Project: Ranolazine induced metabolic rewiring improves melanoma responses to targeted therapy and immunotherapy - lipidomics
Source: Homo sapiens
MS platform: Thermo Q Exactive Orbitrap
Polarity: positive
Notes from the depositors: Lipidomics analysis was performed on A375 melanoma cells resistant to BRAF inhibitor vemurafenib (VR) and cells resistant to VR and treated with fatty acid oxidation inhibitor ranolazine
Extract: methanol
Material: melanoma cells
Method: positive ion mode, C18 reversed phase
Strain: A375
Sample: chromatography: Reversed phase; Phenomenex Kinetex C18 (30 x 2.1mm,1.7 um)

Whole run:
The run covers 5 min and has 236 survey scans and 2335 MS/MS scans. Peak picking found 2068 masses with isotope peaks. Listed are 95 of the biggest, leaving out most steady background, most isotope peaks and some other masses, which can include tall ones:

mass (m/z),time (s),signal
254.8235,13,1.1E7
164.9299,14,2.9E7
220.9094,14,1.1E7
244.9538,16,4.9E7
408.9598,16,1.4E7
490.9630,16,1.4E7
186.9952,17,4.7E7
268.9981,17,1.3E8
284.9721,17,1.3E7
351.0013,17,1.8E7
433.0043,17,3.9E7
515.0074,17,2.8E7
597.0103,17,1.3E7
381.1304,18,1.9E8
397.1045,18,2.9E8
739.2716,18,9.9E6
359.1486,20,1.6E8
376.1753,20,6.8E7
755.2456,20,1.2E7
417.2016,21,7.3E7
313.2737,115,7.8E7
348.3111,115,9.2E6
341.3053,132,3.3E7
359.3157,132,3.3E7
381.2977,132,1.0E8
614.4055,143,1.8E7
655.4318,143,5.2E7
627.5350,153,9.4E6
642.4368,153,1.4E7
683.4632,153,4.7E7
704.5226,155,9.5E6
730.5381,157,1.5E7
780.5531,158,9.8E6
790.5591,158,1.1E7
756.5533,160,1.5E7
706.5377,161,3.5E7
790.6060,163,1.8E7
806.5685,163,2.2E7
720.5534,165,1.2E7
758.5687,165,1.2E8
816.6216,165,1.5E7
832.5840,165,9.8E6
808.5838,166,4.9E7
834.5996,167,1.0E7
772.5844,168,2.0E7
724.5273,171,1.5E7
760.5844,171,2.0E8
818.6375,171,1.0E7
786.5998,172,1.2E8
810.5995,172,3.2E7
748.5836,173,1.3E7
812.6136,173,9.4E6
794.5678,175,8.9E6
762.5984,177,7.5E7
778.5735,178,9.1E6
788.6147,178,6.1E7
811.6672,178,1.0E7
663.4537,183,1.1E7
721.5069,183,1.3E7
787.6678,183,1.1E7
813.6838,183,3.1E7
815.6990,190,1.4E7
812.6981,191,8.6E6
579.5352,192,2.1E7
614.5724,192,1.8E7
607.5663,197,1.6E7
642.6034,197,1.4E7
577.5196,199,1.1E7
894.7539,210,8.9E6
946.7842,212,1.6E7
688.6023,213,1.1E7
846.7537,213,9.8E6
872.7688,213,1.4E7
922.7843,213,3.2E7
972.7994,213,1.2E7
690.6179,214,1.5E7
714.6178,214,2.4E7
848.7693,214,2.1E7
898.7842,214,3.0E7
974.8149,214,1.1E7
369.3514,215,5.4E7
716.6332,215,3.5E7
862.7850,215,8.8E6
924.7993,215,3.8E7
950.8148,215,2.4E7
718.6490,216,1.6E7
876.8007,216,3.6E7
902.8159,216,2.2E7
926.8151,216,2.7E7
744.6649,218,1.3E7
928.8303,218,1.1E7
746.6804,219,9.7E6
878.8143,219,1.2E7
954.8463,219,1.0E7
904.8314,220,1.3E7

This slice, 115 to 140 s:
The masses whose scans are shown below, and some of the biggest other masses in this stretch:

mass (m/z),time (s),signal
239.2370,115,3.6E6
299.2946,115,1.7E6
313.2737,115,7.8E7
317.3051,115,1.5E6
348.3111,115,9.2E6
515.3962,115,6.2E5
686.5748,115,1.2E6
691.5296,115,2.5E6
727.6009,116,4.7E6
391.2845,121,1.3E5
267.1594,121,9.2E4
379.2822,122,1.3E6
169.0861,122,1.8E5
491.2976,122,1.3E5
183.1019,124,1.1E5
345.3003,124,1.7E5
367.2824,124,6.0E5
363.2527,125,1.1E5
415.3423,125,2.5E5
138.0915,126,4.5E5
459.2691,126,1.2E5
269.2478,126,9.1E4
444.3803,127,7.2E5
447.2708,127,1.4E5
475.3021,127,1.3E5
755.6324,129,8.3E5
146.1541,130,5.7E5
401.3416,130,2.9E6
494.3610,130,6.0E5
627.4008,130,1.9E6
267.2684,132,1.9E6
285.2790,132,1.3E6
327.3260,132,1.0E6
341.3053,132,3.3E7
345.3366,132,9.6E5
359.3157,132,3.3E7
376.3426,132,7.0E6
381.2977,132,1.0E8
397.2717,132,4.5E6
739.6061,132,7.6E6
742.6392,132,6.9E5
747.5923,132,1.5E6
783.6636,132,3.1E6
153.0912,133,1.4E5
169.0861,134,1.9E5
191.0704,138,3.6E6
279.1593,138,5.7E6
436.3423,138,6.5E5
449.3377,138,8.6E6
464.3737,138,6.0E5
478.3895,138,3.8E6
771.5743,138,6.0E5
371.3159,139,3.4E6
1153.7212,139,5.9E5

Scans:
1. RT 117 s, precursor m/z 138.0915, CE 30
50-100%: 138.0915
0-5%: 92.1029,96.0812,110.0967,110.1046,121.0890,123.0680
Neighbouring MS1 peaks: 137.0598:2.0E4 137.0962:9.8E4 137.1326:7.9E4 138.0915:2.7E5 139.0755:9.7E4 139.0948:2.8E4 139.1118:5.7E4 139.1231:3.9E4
The ion is C8H12NO+. Confidence 0.98.
Peaks: 96.0812: C6H10N+ loss of C2H2O; 110.0967: C7H12N+ loss of CO; 121.0890: C8H11N+•; 123.0680: C7H9NO+•; 138.0915: C8H12NO+ precursor

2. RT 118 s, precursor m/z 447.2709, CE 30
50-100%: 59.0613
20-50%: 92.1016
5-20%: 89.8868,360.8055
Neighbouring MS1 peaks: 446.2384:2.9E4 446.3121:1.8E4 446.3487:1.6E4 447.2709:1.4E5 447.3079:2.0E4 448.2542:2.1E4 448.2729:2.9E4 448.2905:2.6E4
Best ion formula, uncertain: C24H40NaO6+. This ion alone may not settle the call. Some main peaks are unassigned, so the spectrum may be mixed.

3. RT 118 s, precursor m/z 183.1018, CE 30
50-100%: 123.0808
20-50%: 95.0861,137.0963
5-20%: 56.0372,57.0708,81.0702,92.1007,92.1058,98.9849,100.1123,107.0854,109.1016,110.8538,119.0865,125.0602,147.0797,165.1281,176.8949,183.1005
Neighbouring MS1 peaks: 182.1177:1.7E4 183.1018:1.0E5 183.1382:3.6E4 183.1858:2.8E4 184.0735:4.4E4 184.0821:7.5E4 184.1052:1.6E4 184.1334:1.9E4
C10H15O3+; most likely C10H14O3 as [M+H]+. No structure assigned. Confidence 0.81.
Peaks: 57.0708: C4H9+ loss of C6H6O3; 81.0702: C6H9+ loss of C4H6O3; 95.0861: C7H11+ loss of C3H4O3; 107.0854: C8H11+ loss of C2H4O3; 109.1016: C8H13+ loss of C2H2O3; 119.0865: C9H11+ loss of CH2O2 + H2O; 123.0808: C8H11O+ loss of C2H4O2; 125.0602: C7H9O2+ loss of C3H6O; 137.0963: C9H13O+ loss of CH2O2; 183.1005: C10H15O3+ precursor

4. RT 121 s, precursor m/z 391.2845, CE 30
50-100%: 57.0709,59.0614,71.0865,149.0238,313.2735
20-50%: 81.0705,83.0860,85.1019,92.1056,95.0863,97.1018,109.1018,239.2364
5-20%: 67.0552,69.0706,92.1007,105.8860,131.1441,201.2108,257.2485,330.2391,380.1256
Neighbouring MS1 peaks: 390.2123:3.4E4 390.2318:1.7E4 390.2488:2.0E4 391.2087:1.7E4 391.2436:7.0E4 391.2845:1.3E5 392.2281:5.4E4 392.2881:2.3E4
The ion is C24H39O4+. Confidence 0.95.
Peaks: 57.0709: C4H9+; 67.0552: C5H7+; 69.0706: C5H9+; 71.0865: C5H11+; 81.0705: C6H9+; 83.0860: C6H11+; 85.1019: C6H13+; 95.0863: C7H11+; 97.1018: C7H13+; 109.1018: C8H13+; 131.1441: C8H19O+; 149.0238: C8H5O3+; 257.2485: C16H33O2+ loss of C8H6O2

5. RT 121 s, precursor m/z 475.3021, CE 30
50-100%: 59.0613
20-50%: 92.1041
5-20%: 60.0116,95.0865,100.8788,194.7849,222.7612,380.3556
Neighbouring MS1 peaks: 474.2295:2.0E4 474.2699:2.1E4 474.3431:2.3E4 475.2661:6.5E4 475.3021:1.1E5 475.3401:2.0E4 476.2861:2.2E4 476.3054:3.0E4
By mass alone: 95.0865 C7H11+, 59.0613 C2H7N2+. No confident formula. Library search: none. The spectrum may be mixed.

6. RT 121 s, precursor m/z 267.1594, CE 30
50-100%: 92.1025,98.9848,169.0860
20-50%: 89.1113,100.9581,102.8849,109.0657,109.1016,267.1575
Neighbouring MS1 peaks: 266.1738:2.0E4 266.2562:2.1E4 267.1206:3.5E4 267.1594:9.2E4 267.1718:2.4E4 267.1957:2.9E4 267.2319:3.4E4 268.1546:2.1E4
The ion is C15H23O4+. A better scan would help confirm this. Some main peaks are unassigned, so the spectrum may be mixed. The spectrum may be mixed.

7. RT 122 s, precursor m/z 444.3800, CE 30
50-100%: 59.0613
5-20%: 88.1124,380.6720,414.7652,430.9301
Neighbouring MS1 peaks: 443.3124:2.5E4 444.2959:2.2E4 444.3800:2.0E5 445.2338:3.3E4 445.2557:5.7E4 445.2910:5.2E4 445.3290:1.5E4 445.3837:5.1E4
Ranked ion formulas (unconfirmed): C24H50N3O4+, score 0.55. The first would be C24H49N3O4 as [M+H]+. Assuming C24H50N3O4+: peaks explained: 88.1124 C5H14N+, 59.0613 C2H7N2+. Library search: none.

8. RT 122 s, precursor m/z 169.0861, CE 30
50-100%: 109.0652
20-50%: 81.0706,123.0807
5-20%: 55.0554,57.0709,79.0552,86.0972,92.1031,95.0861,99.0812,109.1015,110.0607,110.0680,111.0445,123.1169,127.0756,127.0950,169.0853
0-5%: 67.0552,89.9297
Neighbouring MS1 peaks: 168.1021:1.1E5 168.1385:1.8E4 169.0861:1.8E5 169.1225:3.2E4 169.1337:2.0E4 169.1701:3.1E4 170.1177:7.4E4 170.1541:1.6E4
The ion is C9H13O3+. Confidence 1.00.
Peaks: 55.0554: C4H7+ loss of C5H6O3; 57.0709: C4H9+ loss of C5H4O3; 79.0552: C6H7+ loss of C3H6O3; 81.0706: C6H9+ loss of C3H4O3; 95.0861: C7H11+ loss of C2H2O3; 99.0812: C6H11O+ loss of C3H2O2; 109.0652: C7H9O+ loss of C2H4O2; 111.0445: C6H7O2+ loss of C3H6O; 123.0807: C8H11O+ loss of CH2O2; 127.0756: C7H11O2+ loss of C2H2O; 169.0853: C9H13O3+ precursor

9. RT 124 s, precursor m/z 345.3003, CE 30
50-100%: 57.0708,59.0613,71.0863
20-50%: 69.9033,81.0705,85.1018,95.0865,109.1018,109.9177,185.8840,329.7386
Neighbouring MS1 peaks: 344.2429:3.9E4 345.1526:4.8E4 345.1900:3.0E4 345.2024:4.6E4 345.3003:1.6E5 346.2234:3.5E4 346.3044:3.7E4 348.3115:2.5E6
Best ion formula, uncertain: C20H41O4+. Confidence 0.73.
Peaks: 57.0708: C4H9+; 71.0863: C5H11+; 81.0705: C6H9+; 85.1018: C6H13+; 95.0865: C7H11+; 109.1018: C8H13+

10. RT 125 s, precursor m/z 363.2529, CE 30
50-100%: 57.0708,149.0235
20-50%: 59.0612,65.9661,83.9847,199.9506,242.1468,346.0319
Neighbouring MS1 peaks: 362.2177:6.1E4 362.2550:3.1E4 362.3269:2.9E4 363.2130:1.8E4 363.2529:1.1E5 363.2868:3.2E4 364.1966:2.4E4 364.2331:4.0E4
Best ion formula, uncertain: C22H35O4+. Confidence 0.76. Class: Benzene and substituted derivatives.
Possible structures for C22H34O4 [M+H]+ (probability): Diisoheptyl phthalate, CC(C)CCCCOC(=O)c1ccccc1C(=O)OCCCCC(C)C 22%; Diheptyl phthalate, CCCCCCCOC(=O)c1ccccc1C(=O)OCCCCCCC 10%; other 68%
Peaks: 57.0708: C4H9+; 83.9847: C3O3+•; 149.0235: C8H5O3+

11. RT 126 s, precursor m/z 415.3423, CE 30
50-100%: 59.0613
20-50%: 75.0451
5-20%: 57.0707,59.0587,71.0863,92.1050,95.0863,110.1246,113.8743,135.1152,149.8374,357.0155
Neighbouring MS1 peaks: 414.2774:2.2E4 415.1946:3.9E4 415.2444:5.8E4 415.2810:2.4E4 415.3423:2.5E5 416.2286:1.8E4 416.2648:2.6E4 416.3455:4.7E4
Best ion formula, uncertain: C24H47O5+. A better scan would help confirm this. Some main peaks are unassigned, so the spectrum may be mixed.

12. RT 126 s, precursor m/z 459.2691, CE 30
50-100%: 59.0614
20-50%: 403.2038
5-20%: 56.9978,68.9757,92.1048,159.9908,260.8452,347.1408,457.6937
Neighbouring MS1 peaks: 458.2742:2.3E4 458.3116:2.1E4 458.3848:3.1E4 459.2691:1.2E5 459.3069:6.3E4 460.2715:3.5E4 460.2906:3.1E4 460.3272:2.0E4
By mass alone: 59.0614 C2H7N2+, 56.9978 C2HO2+. No confident formula. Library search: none.

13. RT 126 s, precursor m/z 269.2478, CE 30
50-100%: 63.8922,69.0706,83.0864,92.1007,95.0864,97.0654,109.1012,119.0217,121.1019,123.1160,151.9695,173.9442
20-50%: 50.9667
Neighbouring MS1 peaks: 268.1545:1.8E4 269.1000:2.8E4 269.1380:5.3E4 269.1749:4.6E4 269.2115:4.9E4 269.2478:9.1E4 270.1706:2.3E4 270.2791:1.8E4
Best ion formula, uncertain: C17H33O2+. Confidence 0.69. The spectrum may be mixed.
Peaks: 69.0706: C5H9+; 83.0864: C6H11+ loss of C11H22O2; 95.0864: C7H11+ loss of C10H22O2; 97.0654: C6H9O+ loss of C11H24O; 109.1012: C8H13+ loss of C9H20O2; 121.1019: C9H13+

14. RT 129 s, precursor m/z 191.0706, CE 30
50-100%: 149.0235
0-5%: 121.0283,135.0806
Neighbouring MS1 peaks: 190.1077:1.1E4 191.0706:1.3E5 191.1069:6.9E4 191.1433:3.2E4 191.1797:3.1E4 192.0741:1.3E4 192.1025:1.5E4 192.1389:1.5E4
The ion is C11H11O3+. Confidence 0.99.
Possible structures for C11H12O4 [M+H-H2O]+ (probability): 2-propoxycarbonylbenzoic acid, CCCOC(=O)c1ccccc1C(=O)O 40%; other 60%
Peaks: 149.0235: C8H5O3+ loss of C3H6

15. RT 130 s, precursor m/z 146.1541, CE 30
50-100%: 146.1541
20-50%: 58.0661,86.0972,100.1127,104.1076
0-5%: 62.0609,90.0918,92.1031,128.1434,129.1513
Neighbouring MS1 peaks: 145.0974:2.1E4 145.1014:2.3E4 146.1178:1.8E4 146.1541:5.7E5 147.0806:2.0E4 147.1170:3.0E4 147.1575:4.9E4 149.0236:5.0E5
C8H20NO+; most likely C8H19NO as [M+H]+. No structure assigned. Confidence 0.90. Class: Organonitrogen compounds.
Possible structures for C8H19NO [M+H]+ (probability): N-ethyl-N-propylpropan-1-amine oxide, CCC[N+]([O-])(CC)CCC 31%; CCCC[N+](C)([O-])CCC (in silico) 6%; other 63%
Peaks: 58.0661: C3H8N+ loss of C5H12O; 62.0609: C2H8NO+ loss of C6H12; 86.0972: C5H12N+ loss of C3H8O; 90.0918: C4H12NO+ loss of C4H8; 100.1127: C6H14N+ loss of C2H6O; 104.1076: C5H14NO+ loss of C3H6; 128.1434: C8H18N+ loss of H2O; 146.1541: C8H20NO+ precursor

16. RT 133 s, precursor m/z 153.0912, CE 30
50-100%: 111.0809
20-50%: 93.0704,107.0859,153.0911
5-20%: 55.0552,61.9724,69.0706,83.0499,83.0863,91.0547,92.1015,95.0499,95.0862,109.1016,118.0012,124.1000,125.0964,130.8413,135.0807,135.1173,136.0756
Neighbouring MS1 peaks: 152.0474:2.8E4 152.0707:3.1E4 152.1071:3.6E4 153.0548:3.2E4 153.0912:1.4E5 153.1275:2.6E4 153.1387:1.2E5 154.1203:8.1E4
The ion is C9H13O2+. Confidence 1.00.
Possible structures for C9H12O2 [M+H]+ (probability): 2-Propenyl 2,4-hexadienoate, C=CCOC(=O)C=CC=CC 8%; [(2Z,4Z)-hepta-2,4,6-trienyl] acetate, C=CC=CC=CCOC(C)=O 3%; other 89%
Peaks: 55.0552: C4H7+ loss of C5H6O2; 69.0706: C5H9+ loss of C4H4O2; 83.0499: C5H7O+ loss of C4H6O; 83.0863: C6H11+ loss of C3H2O2; 91.0547: C7H7+ loss of C2H6O2; 93.0704: C7H9+ loss of C2H4O2; 95.0499: C6H7O+ loss of C3H6O; 95.0862: C7H11+ loss of C2H2O2; 107.0859: C8H11+ loss of CH2O2; 109.1016: C8H13+ loss of CO2; 111.0809: C7H11O+ loss of C2H2O; 125.0964: C8H13O+ loss of CO; 135.0807: C9H11O+ loss of H2O; 153.0911: C9H13O2+ precursor

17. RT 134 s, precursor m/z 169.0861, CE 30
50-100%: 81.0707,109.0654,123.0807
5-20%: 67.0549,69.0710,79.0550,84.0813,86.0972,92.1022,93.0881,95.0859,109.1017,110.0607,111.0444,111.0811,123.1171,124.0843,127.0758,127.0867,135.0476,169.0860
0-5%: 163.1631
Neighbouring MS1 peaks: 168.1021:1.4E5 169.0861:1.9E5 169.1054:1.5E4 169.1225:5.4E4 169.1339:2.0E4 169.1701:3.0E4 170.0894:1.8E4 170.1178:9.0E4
C9H13O3+; most likely C9H12O3 as [M+H]+. No structure assigned. Confidence 0.91.
Possible structures for C9H12O3 [M+H]+ (probability): 3-methyl-2-(3-oxobutyl)-2H-furan-5-one, CC(=O)CCC1OC(=O)C=C1C 40%; 3,5-dimethyl-5-(2-oxopropyl)furan-2-one, CC(=O)CC1(C)C=C(C)C(=O)O1 10%; CC(=O)CCC1=C(C)COC1=O (in silico) 5%; other 45%
Peaks: 67.0549: C5H7+ loss of C4H6O3; 69.0710: C5H9+ loss of C4H4O3; 79.0550: C6H7+ loss of C3H6O3; 81.0707: C6H9+ loss of C3H4O3; 95.0859: C7H11+ loss of C2H2O3; 109.0654: C7H9O+ loss of C2H4O2; 111.0444: C6H7O2+ loss of C3H6O; 111.0811: C7H11O+ loss of C2H2O2; 123.0807: C8H11O+ loss of CH2O2; 127.0758: C7H11O2+ loss of C2H2O; 169.0860: C9H13O3+ precursor

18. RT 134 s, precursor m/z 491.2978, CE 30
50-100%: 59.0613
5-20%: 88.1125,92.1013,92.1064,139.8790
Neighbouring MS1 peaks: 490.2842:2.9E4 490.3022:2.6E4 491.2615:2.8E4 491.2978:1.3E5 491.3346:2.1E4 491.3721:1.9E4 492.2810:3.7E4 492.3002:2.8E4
By mass alone: 88.1125 C5H14N+, 59.0613 C2H7N2+. No confident formula. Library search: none.

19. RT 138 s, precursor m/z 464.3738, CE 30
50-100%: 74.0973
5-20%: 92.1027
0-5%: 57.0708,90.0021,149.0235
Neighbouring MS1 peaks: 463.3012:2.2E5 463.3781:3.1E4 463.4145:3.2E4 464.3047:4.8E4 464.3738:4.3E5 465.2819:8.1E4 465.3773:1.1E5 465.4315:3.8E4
Best ion formula, uncertain: C28H50NO4+. Confidence 0.78.
Peaks: 74.0973: C4H12N+; 149.0235: C8H5O3+

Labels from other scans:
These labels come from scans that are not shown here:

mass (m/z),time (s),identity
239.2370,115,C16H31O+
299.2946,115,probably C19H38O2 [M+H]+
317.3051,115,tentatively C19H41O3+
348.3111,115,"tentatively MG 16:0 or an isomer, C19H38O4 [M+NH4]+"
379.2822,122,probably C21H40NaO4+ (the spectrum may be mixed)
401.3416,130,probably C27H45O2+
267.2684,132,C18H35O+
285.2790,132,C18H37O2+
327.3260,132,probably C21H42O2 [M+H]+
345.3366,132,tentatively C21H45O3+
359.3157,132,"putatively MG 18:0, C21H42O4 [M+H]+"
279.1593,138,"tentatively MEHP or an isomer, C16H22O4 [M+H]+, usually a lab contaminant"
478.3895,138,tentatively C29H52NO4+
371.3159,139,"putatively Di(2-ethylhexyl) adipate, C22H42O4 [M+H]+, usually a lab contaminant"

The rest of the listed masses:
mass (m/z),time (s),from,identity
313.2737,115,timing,probably [M+H-H2O]+ of the molecule that gives 348.3111 (tentatively MG 16:0 or an isomer)
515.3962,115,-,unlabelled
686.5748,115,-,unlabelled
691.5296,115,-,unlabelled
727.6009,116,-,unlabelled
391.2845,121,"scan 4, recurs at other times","C24H39O4+ (perhaps background, or a peak's tail)"
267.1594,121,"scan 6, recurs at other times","probably C15H23O4+ (the spectrum may be mixed) (perhaps background, or a peak's tail)"
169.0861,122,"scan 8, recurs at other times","C9H13O3+ (perhaps background, or a peak's tail)"
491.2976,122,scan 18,unlabelled
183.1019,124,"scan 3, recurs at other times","probably C10H14O3 [M+H]+ (perhaps background, or a peak's tail)"
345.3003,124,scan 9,tentatively C20H41O4+
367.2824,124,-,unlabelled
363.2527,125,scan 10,tentatively C22H35O4+
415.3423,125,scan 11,tentatively C24H47O5+ (the spectrum may be mixed)
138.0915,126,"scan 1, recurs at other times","C8H12NO+ (perhaps background, or a peak's tail)"
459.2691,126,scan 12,unlabelled
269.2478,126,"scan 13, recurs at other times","tentatively C17H33O2+ (the spectrum may be mixed) (perhaps background, or a peak's tail)"
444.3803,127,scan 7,unlabelled
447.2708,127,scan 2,tentatively C24H40NaO6+ (the spectrum may be mixed)
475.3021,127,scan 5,unlabelled
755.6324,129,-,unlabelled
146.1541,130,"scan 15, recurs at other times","probably C8H19NO [M+H]+ (perhaps background, or a peak's tail)"
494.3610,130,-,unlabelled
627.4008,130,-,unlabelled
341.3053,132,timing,probably [M+H-H2O]+ of the molecule that gives 359.3157 (putatively MG 18:0)
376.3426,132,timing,probably [M+NH4]+ of the molecule that gives 359.3157 (putatively MG 18:0)
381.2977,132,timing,probably [M+Na]+ of the molecule that gives 359.3157 (putatively MG 18:0)
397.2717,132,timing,probably [M+K]+ of the molecule that gives 359.3157 (putatively MG 18:0)
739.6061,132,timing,probably [2M+Na]+ of the molecule that gives 359.3157 (putatively MG 18:0)
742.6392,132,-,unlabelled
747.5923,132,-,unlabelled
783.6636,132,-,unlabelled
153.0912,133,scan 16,C9H13O2+
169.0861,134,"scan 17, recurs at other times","probably C9H12O3 [M+H]+ (perhaps background, or a peak's tail)"
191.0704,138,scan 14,C11H11O3+
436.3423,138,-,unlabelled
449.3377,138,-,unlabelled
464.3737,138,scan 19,tentatively C28H50NO4+
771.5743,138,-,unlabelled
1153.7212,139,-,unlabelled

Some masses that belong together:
- At 115 s, 2 masses probably come from one molecule, tentatively MG 16:0 or an isomer (C19H38O4): 348.3111 [M+NH4]+ and 313.2737 [M+H-H2O]+.
- At 132 s, 6 masses probably come from one molecule, putatively MG 18:0 (C21H42O4): 359.3157 [M+H]+, 381.2977 [M+Na]+, 376.3426 [M+NH4]+, 397.2717 [M+K]+, 341.3053 [M+H-H2O]+ and 739.6061 [2M+Na]+.